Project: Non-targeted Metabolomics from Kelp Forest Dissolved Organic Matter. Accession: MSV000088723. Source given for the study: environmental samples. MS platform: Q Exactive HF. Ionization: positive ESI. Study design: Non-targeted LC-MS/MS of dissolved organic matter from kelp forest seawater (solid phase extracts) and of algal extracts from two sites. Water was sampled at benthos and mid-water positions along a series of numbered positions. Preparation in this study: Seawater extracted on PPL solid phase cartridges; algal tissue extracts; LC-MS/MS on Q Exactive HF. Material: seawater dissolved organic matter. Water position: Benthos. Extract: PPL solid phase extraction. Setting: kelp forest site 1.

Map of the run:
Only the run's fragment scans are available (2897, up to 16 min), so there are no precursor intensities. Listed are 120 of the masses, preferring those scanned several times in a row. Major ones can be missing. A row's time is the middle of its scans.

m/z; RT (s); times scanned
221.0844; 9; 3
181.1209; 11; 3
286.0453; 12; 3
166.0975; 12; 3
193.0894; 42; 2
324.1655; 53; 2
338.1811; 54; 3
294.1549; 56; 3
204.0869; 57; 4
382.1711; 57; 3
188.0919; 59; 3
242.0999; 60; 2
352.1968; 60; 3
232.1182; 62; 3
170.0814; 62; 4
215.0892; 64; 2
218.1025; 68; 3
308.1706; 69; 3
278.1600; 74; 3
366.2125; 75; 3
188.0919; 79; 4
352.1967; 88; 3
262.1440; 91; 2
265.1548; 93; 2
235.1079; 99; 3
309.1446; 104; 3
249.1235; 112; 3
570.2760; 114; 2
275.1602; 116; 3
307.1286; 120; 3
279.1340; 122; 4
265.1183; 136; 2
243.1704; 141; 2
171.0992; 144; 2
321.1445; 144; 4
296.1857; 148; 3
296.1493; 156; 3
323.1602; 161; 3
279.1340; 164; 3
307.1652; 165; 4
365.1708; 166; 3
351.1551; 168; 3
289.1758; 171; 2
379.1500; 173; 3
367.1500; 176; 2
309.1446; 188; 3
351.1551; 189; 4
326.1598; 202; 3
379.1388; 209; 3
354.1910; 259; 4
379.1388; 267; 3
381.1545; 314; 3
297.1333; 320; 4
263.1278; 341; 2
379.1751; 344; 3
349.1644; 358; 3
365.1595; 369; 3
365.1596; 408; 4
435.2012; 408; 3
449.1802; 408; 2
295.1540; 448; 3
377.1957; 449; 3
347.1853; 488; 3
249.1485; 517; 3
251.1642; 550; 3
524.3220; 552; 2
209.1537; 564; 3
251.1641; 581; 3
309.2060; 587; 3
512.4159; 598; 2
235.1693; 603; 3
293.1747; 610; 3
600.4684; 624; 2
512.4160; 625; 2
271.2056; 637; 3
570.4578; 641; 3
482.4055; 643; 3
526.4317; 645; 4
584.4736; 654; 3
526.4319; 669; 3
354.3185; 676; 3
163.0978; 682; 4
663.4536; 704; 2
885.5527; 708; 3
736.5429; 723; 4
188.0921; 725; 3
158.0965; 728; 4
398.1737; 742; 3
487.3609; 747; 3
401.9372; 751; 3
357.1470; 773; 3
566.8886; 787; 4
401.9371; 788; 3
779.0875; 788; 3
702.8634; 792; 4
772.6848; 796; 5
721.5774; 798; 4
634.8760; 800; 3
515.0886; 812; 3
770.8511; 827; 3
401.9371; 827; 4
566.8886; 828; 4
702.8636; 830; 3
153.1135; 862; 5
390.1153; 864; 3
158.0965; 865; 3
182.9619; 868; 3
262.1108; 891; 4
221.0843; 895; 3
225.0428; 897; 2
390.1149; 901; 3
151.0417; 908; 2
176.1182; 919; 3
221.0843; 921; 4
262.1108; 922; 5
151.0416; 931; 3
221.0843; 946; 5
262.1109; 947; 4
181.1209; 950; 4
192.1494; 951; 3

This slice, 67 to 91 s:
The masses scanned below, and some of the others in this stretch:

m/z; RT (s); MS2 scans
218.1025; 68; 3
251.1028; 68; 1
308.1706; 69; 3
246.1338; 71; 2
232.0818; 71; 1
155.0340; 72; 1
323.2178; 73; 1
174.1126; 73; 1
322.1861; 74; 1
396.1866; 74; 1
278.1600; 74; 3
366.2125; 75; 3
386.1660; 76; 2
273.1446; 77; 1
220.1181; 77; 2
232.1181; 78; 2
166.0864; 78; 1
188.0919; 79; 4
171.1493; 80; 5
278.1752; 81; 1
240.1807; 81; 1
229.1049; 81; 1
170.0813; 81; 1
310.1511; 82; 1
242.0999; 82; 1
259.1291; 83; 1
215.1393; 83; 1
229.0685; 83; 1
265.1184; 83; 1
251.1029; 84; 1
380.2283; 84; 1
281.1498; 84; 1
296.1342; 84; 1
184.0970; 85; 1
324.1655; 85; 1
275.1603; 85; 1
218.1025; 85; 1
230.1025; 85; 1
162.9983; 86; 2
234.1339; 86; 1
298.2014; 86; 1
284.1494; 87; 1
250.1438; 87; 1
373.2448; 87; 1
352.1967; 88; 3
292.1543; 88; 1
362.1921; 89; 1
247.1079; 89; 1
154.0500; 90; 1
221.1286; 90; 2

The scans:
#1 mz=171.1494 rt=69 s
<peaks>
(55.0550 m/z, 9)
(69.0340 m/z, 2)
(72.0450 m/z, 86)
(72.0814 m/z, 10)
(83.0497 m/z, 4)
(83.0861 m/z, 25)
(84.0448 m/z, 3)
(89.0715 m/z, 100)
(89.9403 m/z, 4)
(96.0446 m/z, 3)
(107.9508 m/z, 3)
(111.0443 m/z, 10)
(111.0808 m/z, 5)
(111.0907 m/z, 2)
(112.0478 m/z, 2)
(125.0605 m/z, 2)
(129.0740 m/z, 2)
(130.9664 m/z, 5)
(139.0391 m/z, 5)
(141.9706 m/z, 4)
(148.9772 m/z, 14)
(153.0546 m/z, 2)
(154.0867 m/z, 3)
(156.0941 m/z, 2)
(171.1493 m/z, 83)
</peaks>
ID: C9H19N2O+; most likely C9H18N2O as [M+H]+. No structure assigned. (p = 0.88).
Structure candidates for C9H18N2O [M+H]+, most likely first:
- 3-Cyclohexyl-1,1-dimethylurea, CN(C)C(=O)NC1CCCCC1: 14%
- other: 86%
Annotated peaks:
- 55.0550 C4H7+
- 72.0450 C3H6NO+ (C6H13N lost)
- 72.0814 C4H10N+ (C5H9NO lost)
- 83.0497 C5H7O+ (C4H12N2 lost)
- 83.0861 C6H11+ (C3H8N2O lost)
- 89.0715 C3H9N2O+ (C6H10 lost)
- 111.0808 C7H11O+ (C2H8N2 lost)
- 171.1493 C9H19N2O+ (precursor)

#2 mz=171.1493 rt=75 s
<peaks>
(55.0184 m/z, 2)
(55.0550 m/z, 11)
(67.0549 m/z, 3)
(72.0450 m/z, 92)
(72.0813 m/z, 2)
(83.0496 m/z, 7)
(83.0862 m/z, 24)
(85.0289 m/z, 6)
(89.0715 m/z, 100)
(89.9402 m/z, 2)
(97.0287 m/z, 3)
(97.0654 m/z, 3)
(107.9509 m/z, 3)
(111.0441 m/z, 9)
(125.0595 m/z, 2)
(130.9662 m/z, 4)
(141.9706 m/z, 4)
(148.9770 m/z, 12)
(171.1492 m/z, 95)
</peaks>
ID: C9H19N2O+; most likely C9H18N2O as [M+H]+. No structure assigned. (p = 0.88).
Structure candidates for C9H18N2O [M+H]+, most likely first:
- 3-Cyclohexyl-1,1-dimethylurea, CN(C)C(=O)NC1CCCCC1: 14%
- other: 86%
Annotated peaks:
- 55.0550 C4H7+
- 72.0450 C3H6NO+ (C6H13N lost)
- 83.0496 C5H7O+ (C4H12N2 lost)
- 83.0862 C6H11+ (C3H8N2O lost)
- 89.0715 C3H9N2O+ (C6H10 lost)
- 171.1492 C9H19N2O+ (precursor)

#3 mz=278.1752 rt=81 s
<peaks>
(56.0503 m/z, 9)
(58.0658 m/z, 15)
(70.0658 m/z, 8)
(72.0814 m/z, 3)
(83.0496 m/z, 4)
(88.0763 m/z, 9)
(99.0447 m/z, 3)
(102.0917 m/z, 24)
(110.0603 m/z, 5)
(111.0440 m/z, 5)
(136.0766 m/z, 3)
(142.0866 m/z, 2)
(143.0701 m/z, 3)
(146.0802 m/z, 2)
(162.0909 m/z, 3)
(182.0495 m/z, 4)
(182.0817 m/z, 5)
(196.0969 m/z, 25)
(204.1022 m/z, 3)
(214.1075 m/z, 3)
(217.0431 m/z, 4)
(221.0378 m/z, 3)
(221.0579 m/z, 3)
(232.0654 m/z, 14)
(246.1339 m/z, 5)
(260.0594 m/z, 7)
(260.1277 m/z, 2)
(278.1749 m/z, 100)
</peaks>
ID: The ion is C16H24NO3+. (p = 1.00).
Annotated peaks:
- 56.0503 C3H6N+
- 58.0658 C3H8N+
- 70.0658 C4H8N+
- 72.0814 C4H10N+
- 83.0496 C5H7O+
- 88.0763 C4H10NO+
- 99.0447 C5H7O2+
- 102.0917 C5H12NO+
- 110.0603 C6H8NO+
- 111.0440 C6H7O2+
- 136.0766 C8H10NO+
- 142.0866 C7H12NO2+
- 143.0701 C7H11O3+
- 162.0909 C10H12NO+
- 182.0817 C9H12NO3+ (C7H12 lost)
- 196.0969 C10H14NO3+ (C6H10 lost)
- 204.1022 C12H14NO2+ (C4H10O lost)
- 278.1749 C16H24NO3+ (precursor)

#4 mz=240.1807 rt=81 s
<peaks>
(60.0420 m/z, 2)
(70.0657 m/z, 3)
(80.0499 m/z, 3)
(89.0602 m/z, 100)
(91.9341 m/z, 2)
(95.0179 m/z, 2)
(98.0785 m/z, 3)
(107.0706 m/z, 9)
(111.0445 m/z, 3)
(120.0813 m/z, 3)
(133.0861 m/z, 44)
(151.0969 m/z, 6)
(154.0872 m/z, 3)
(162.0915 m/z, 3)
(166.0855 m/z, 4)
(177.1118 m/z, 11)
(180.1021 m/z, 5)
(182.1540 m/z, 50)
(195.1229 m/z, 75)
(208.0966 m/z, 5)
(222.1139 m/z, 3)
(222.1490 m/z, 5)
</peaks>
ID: Ion formula probably C10H26NO5+. (p = 0.68).
Structure candidates for C10H22O5 [M+NH4]+, most likely first:
- 3,6,9,12-Tetraoxatetradecan-1-ol, CCOCCOCCOCCOCCO: 30%
- other: 70%
Annotated peaks:
- 89.0602 C4H9O2+
- 107.0706 C4H11O3+
- 151.0969 C6H15O4+ (C4H11NO lost)
- 177.1118 C8H17O4+
- 195.1229 C8H19O5+ (C2H7N lost)

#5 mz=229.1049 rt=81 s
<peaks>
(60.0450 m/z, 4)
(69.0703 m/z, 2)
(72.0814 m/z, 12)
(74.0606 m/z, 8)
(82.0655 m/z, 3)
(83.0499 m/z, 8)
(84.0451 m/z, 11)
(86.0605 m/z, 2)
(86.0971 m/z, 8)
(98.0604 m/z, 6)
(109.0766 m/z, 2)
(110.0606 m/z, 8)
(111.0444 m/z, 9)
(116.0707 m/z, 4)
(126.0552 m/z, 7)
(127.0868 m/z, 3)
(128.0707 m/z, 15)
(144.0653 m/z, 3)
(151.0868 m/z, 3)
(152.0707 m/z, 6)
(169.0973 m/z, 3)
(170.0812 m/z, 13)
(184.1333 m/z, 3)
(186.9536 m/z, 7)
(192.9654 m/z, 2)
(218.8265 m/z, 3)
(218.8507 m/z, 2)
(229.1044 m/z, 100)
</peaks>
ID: Small ions: 170.0812 C8H12NO3+, 169.0973 C8H13N2O2+, 152.0707 C8H10NO2+, 151.0868 C8H11N2O+, 127.0868 C6H11N2O+, 110.0606 C6H8NO+, 109.0766 C6H9N2+, 98.0604 C5H8NO+, 86.0605 C4H8NO+, 82.0655 C5H8N+, 74.0606 C3H8NO+, 69.0703 C5H9+, 60.0450 C2H6NO+. No confident formula. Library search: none.

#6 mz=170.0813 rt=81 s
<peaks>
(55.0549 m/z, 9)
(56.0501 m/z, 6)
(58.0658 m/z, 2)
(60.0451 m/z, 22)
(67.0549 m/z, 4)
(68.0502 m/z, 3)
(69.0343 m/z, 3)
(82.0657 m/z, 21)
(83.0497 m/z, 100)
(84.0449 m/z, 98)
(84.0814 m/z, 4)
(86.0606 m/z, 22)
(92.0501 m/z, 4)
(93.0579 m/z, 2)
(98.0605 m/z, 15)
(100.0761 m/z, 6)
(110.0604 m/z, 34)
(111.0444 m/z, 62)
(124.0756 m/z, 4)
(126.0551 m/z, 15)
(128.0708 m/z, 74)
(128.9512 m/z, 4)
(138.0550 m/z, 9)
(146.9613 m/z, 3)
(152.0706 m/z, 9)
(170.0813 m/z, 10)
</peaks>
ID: The ion is C8H12NO3+. Possibly formed in the source. (p = 1.00).
Annotated peaks:
- 55.0549 C4H7+
- 56.0501 C3H6N+
- 60.0451 C2H6NO+
- 82.0657 C5H8N+ (C3H4O3 lost)
- 83.0497 C5H7O+ (C3H5NO2 lost)
- 84.0449 C4H6NO+ (C4H6O2 lost)
- 86.0606 C4H8NO+ (C4H4O2 lost)
- 98.0605 C5H8NO+ (C3H4O2 lost)
- 100.0761 C5H10NO+ (C3H2O2 lost)
- 110.0604 C6H8NO+ (C2H4O2 lost)
- 111.0444 C6H7O2+ (C2H5NO lost)
- 124.0756 C7H10NO+ (CH2O2 lost)
- 126.0551 C6H8NO2+ (C2H4O lost)
- 128.0708 C6H10NO2+ (C2H2O lost)
- 138.0550 C7H8NO2+ (CH4O lost)
- 152.0706 C8H10NO2+ (H2O lost)
- 170.0813 C8H12NO3+ (precursor)

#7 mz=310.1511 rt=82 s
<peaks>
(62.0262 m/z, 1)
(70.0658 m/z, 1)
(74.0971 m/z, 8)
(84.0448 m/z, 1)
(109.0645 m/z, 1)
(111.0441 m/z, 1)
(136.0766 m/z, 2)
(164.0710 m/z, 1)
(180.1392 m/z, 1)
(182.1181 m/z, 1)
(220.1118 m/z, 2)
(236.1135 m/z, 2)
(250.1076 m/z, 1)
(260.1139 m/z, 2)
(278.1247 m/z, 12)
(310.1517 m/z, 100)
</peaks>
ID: Precursor loses CH4O to 278.1247. Small ions: 111.0441 C6H7O2+, 84.0448 C4H6NO+, 74.0971 C4H12N+. No confident formula. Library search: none.

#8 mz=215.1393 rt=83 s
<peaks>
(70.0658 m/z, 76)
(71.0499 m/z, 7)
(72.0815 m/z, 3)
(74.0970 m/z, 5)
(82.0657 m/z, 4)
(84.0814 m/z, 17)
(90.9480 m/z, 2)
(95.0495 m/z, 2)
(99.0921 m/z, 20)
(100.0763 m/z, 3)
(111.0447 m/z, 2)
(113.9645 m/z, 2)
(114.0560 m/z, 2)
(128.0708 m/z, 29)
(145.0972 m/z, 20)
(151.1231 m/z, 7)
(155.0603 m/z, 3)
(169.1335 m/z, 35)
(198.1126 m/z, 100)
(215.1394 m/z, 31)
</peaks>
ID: C10H19N2O3+; most likely C10H18N2O3 as [M+H]+. No structure assigned. (p = 0.93).
Annotated peaks:
- 70.0658 C4H8N+
- 71.0499 C4H7O+
- 74.0970 C4H12N+
- 84.0814 C5H10N+
- 99.0921 C5H11N2+
- 128.0708 C6H10NO2+ (C4H9NO lost)
- 145.0972 C6H13N2O2+ (C4H6O lost)
- 151.1231 C9H15N2+ (CH2O2 + H2O lost)
- 169.1335 C9H17N2O+ (CH2O2 lost)
- 198.1126 C10H16NO3+ (NH3 lost)
- 215.1394 C10H19N2O3+ (precursor)

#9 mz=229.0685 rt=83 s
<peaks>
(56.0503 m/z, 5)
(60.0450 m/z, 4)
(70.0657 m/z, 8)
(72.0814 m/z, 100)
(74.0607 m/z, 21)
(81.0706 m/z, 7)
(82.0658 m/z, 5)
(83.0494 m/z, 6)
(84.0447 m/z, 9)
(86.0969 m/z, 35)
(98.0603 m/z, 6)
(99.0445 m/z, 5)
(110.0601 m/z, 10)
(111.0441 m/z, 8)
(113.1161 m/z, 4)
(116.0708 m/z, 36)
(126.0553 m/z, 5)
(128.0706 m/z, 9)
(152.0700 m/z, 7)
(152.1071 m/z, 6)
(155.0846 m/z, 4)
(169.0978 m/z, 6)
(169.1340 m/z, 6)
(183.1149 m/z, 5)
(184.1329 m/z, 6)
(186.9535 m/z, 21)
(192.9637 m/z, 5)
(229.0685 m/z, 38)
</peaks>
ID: Small ions: 126.0553 C6H8NO2+, 110.0601 C6H8NO+, 98.0603 C5H8NO+, 84.0447 C4H6NO+, 83.0494 C5H7O+, 70.0657 C4H8N+. No confident formula. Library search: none.

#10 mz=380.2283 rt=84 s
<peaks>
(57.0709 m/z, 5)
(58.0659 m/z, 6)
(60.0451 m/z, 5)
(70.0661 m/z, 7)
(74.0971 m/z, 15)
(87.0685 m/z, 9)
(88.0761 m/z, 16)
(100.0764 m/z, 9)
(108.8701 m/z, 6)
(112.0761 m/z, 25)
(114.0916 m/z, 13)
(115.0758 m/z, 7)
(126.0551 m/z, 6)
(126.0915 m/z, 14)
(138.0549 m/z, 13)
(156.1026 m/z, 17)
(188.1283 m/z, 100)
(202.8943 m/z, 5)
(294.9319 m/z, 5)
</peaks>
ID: Formula candidates: C17H34NO8+, score 0.67. Under C17H34NO8+: assigned product ions: 188.1283 C9H18NO3+, 156.1026 C8H14NO2+, 115.0758 C6H11O2+, 57.0709 C4H9+. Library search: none.

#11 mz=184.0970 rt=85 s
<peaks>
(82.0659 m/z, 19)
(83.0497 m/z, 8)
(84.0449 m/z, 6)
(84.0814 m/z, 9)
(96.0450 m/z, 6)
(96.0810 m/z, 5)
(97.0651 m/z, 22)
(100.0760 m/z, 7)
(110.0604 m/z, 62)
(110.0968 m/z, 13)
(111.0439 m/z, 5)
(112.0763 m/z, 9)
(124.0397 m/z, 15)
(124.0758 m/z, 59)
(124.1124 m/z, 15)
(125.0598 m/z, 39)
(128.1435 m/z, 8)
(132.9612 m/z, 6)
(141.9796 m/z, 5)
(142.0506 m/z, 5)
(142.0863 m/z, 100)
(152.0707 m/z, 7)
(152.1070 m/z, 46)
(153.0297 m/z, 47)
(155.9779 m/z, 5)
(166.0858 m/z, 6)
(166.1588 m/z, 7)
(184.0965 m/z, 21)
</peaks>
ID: The ion is C9H14NO3+. Possibly formed in the source. (p = 1.00).
Annotated peaks:
- 82.0659 C5H8N+
- 83.0497 C5H7O+
- 84.0449 C4H6NO+
- 84.0814 C5H10N+
- 96.0450 C5H6NO+ (C4H8O2 lost)
- 96.0810 C6H10N+ (C3H4O3 lost)
- 97.0651 C6H9O+ (C3H5NO2 lost)
- 100.0760 C5H10NO+ (C4H4O2 lost)
- 110.0604 C6H8NO+ (C3H6O2 lost)
- 110.0968 C7H12N+ (C2H2O3 lost)
- 111.0439 C6H7O2+ (C3H7NO lost)
- 112.0763 C6H10NO+ (C3H4O2 lost)
- 124.0397 C6H6NO2+ (C3H8O lost)
- 124.0758 C7H10NO+ (C2H4O2 lost)
- 125.0598 C7H9O2+ (C2H5NO lost)
- 142.0506 C6H8NO3+ (C3H6 lost)
- 142.0863 C7H12NO2+ (C2H2O lost)
- 152.0707 C8H10NO2+ (CH4O lost)
- 166.0858 C9H12NO2+ (H2O lost)
- 184.0965 C9H14NO3+ (precursor)

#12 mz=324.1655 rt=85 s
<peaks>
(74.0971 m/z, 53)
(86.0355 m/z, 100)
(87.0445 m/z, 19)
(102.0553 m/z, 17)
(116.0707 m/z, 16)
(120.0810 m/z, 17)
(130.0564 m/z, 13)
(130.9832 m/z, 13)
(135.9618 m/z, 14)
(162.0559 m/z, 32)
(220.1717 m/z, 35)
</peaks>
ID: Small ions: 120.0810 C8H10N+, 116.0707 C5H10NO2+, 102.0553 C4H8NO2+, 87.0445 C4H7O2+. No confident formula. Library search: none.

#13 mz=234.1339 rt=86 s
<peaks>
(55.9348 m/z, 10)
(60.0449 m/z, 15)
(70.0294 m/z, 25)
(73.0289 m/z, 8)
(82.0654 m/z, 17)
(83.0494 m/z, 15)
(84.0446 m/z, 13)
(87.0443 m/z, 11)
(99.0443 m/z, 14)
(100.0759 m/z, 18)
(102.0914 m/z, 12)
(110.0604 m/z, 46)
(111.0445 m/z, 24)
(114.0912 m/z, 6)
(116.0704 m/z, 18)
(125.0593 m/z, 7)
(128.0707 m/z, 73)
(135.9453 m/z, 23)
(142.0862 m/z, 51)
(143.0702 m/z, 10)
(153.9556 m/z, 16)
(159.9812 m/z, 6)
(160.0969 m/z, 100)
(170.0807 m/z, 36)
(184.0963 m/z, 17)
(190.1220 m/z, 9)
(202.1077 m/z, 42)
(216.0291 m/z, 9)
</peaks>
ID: C10H20NO5+; most likely C10H19NO5 as [M+H]+. No structure assigned. (p = 0.94).
Annotated peaks:
- 60.0449 C2H6NO+
- 70.0294 C3H4NO+
- 73.0289 C3H5O2+
- 82.0654 C5H8N+
- 83.0494 C5H7O+
- 84.0446 C4H6NO+
- 87.0443 C4H7O2+
- 99.0443 C5H7O2+
- 100.0759 C5H10NO+
- 102.0914 C5H12NO+
- 110.0604 C6H8NO+
- 111.0445 C6H7O2+
- 114.0912 C6H12NO+
- 116.0704 C5H10NO2+
- 125.0593 C7H9O2+
- 128.0707 C6H10NO2+
- 142.0862 C7H12NO2+ (C3H8O3 lost)
- 143.0702 C7H11O3+ (C3H9NO2 lost)
- 160.0969 C7H14NO3+ (C3H6O2 lost)
- 170.0807 C8H12NO3+
- 184.0963 C9H14NO3+
- 202.1077 C9H16NO4+ (CH4O lost)

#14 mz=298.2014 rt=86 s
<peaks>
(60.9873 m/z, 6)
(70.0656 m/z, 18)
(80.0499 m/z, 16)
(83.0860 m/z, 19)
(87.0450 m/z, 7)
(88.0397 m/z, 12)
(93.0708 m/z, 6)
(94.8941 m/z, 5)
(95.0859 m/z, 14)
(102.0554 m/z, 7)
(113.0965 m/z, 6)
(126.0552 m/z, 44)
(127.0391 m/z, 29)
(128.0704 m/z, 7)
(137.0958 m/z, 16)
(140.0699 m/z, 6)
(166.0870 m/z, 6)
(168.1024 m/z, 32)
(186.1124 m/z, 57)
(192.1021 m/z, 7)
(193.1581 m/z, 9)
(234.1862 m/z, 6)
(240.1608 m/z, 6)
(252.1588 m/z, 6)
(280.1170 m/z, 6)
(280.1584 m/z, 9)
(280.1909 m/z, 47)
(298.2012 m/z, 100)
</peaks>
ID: The ion is C16H28NO4+. (p = 0.99).
Annotated peaks:
- 70.0656 C4H8N+
- 80.0499 C5H6N+
- 83.0860 C6H11+
- 87.0450 C4H7O2+
- 88.0397 C3H6NO2+
- 93.0708 C7H9+
- 95.0859 C7H11+
- 102.0554 C4H8NO2+
- 113.0965 C7H13O+
- 126.0552 C6H8NO2+
- 127.0391 C6H7O3+
- 128.0704 C6H10NO2+
- 137.0958 C9H13O+
- 140.0699 C7H10NO2+
- 166.0870 C9H12NO2+
- 168.1024 C9H14NO2+
- 186.1124 C9H16NO3+
- 193.1581 C13H21O+
- 234.1862 C15H24NO+ (CH2O2 + H2O lost)
- 240.1608 C13H22NO3+ (C3H6O lost)
- 280.1909 C16H26NO3+ (H2O lost)
- 298.2012 C16H28NO4+ (precursor)

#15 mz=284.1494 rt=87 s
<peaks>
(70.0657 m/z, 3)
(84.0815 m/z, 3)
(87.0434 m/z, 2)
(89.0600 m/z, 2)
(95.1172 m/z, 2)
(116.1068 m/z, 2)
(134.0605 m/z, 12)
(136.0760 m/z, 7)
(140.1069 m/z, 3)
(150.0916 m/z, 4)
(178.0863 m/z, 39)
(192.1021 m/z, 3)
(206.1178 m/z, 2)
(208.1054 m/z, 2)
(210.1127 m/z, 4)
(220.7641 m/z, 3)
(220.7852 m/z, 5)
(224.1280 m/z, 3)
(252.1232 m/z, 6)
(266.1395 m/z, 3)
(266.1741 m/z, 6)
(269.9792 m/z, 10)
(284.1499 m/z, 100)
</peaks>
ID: Ion formula probably C14H22NO5+. (p = 0.80).
Annotated peaks:
- 70.0657 C4H8N+
- 84.0815 C5H10N+
- 87.0434 C4H7O2+
- 89.0600 C4H9O2+
- 116.1068 C6H14NO+
- 134.0605 C8H8NO+
- 136.0760 C8H10NO+
- 140.1069 C8H14NO+
- 150.0916 C9H12NO+
- 178.0863 C10H12NO2+
- 192.1021 C11H14NO2+ (C3H8O3 lost)
- 206.1178 C12H16NO2+ (C2H6O3 lost)
- 210.1127 C11H16NO3+ (C3H6O2 lost)
- 224.1280 C12H18NO3+ (C2H4O2 lost)
- 252.1232 C13H18NO4+ (CH4O lost)
- 266.1395 C14H20NO4+ (H2O lost)
- 284.1499 C14H22NO5+ (precursor)

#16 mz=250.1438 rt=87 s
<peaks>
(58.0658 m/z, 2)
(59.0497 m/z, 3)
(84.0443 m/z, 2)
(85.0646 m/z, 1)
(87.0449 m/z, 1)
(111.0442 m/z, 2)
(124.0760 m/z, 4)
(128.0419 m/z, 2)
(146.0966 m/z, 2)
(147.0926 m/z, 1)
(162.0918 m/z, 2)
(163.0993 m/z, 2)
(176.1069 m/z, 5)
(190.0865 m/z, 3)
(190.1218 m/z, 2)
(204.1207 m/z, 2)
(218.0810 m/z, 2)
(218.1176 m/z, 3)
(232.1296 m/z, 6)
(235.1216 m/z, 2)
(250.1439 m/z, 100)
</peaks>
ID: The ion is C14H20NO3+. (p = 0.95).
Annotated peaks:
- 58.0658 C3H8N+
- 59.0497 C3H7O+
- 84.0443 C4H6NO+
- 85.0646 C5H9O+
- 87.0449 C4H7O2+
- 111.0442 C6H7O2+
- 124.0760 C7H10NO+
- 146.0966 C10H12N+
- 162.0918 C10H12NO+ (C4H8O2 lost)
- 163.0993 C10H13NO+•
- 176.1069 C11H14NO+ (C3H6O2 lost)
- 190.0865 C11H12NO2+ (C3H8O lost)
- 218.1176 C13H16NO2+ (CH4O lost)
- 235.1216 C13H17NO3+•
- 250.1439 C14H20NO3+ (precursor)

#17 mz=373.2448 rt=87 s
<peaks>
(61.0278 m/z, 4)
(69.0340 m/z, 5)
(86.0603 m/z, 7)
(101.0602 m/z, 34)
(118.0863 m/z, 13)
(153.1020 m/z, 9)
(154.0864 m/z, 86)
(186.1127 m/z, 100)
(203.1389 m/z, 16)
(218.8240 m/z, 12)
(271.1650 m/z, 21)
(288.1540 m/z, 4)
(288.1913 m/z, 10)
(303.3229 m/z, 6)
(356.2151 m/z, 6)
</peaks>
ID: C17H33N4O5+; most likely C17H32N4O5 as [M+H]+. No structure assigned. (p = 0.86). Likely class: Carboxylic acids and derivatives.
Structure candidates for C17H32N4O5 [M+H]+, most likely first:
- COC(=O)CCCNC(=O)CCCNC(=O)CCCNC(=O)CCCN (in silico): 21%
- other: 79%
Annotated peaks:
- 69.0340 C4H5O+
- 86.0603 C4H8NO+
- 101.0602 C5H9O2+
- 118.0863 C5H12NO2+
- 153.1020 C8H13N2O+
- 154.0864 C8H12NO2+
- 186.1127 C9H16NO3+
- 203.1389 C9H19N2O3+
- 271.1650 C13H23N2O4+

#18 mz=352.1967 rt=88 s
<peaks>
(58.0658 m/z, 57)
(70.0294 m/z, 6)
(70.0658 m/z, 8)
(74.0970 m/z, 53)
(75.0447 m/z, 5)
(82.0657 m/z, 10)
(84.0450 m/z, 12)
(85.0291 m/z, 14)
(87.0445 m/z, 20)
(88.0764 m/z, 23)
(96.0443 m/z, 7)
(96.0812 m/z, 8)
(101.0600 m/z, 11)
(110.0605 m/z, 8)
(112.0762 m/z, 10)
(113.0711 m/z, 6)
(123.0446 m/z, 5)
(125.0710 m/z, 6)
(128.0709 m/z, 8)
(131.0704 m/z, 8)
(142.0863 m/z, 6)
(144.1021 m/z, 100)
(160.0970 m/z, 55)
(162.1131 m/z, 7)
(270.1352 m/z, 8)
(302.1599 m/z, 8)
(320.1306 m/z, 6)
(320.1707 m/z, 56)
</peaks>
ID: C15H30NO8+; most likely C15H29NO8 as [M+H]+. No structure assigned. (p = 0.91). Likely class: Organooxygen compounds.
Annotated peaks:
- 58.0658 C3H8N+
- 70.0294 C3H4NO+
- 70.0658 C4H8N+
- 74.0970 C4H12N+
- 75.0447 C3H7O2+
- 82.0657 C5H8N+
- 84.0450 C4H6NO+
- 85.0291 C4H5O2+
- 87.0445 C4H7O2+
- 88.0764 C4H10NO+
- 96.0443 C5H6NO+
- 96.0812 C6H10N+
- 101.0600 C5H9O2+
- 110.0605 C6H8NO+
- 112.0762 C6H10NO+
- 123.0446 C7H7O2+
- 128.0709 C6H10NO2+
- 131.0704 C6H11O3+
- 142.0863 C7H12NO2+
- 144.1021 C7H14NO2+
- 160.0970 C7H14NO3+
- 162.1131 C7H16NO3+
- 302.1599 C14H24NO6+
- 320.1707 C14H26NO7+ (CH4O lost)

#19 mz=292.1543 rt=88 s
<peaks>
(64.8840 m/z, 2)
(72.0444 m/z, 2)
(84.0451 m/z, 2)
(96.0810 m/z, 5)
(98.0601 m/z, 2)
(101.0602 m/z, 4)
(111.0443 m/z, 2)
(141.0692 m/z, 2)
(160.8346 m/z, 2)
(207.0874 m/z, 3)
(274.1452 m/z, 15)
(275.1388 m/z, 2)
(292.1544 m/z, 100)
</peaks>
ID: The ion is C16H22NO4+. (p = 0.93).
Annotated peaks:
- 72.0444 C3H6NO+
- 84.0451 C4H6NO+
- 96.0810 C6H10N+
- 98.0601 C5H8NO+
- 101.0602 C5H9O2+
- 111.0443 C6H7O2+
- 141.0692 C11H9+
- 274.1452 C16H20NO3+ (H2O lost)
- 292.1544 C16H22NO4+ (precursor)

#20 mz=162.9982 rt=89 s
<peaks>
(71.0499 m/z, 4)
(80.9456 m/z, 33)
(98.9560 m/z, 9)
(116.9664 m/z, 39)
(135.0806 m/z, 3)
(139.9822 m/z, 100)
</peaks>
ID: Likely inorganic or metal-containing ion. (p = 0.80)

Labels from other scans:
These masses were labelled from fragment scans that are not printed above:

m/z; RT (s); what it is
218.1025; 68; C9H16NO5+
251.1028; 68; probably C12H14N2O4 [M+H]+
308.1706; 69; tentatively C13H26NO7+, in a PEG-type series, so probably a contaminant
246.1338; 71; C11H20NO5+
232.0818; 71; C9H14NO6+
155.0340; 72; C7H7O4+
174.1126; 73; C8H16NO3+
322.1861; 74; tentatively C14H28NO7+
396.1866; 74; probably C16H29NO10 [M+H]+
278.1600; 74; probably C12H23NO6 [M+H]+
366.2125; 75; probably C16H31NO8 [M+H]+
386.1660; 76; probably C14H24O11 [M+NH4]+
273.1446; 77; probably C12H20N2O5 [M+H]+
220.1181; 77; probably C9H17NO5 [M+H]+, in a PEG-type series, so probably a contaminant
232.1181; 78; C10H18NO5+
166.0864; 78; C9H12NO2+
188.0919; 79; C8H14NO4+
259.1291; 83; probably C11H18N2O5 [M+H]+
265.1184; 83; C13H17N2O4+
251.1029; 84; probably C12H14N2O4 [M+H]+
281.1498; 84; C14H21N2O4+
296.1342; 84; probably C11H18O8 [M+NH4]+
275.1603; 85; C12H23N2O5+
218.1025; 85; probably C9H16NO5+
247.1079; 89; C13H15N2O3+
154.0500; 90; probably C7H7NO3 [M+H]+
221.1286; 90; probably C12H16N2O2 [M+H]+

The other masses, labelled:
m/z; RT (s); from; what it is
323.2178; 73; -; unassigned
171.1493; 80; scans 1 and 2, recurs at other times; probably C9H18N2O [M+H]+ (perhaps background, or a peak's tail)
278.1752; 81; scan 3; C16H24NO3+
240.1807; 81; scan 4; tentatively C10H26NO5+
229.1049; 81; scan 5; unassigned
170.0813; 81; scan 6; C8H12NO3+
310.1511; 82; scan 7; unassigned
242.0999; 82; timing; probably [M+Na]+ of the molecule that gives 220.1181 (C9H17NO5), in a PEG-type series, so probably a contaminant
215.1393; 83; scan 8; probably C10H18N2O3 [M+H]+
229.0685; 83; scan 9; unassigned
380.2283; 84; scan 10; unassigned
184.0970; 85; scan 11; C9H14NO3+
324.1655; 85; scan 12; unassigned
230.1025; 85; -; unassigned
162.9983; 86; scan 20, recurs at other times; probably an inorganic or metal-containing ion (perhaps background, or a peak's tail)
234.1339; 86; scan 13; probably C10H19NO5 [M+H]+
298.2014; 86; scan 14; C16H28NO4+
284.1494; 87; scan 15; tentatively C14H22NO5+
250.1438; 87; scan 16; C14H20NO3+
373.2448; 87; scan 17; probably C17H32N4O5 [M+H]+
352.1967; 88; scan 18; probably C15H29NO8 [M+H]+, in a PEG-type series, so probably a contaminant
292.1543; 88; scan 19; C16H22NO4+
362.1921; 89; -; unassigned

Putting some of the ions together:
- At 77 s, 2 masses probably come from one molecule, C9H17NO5, in a PEG-type series, so probably a contaminant: 220.1181 [M+H]+ and 242.0999 [M+Na]+.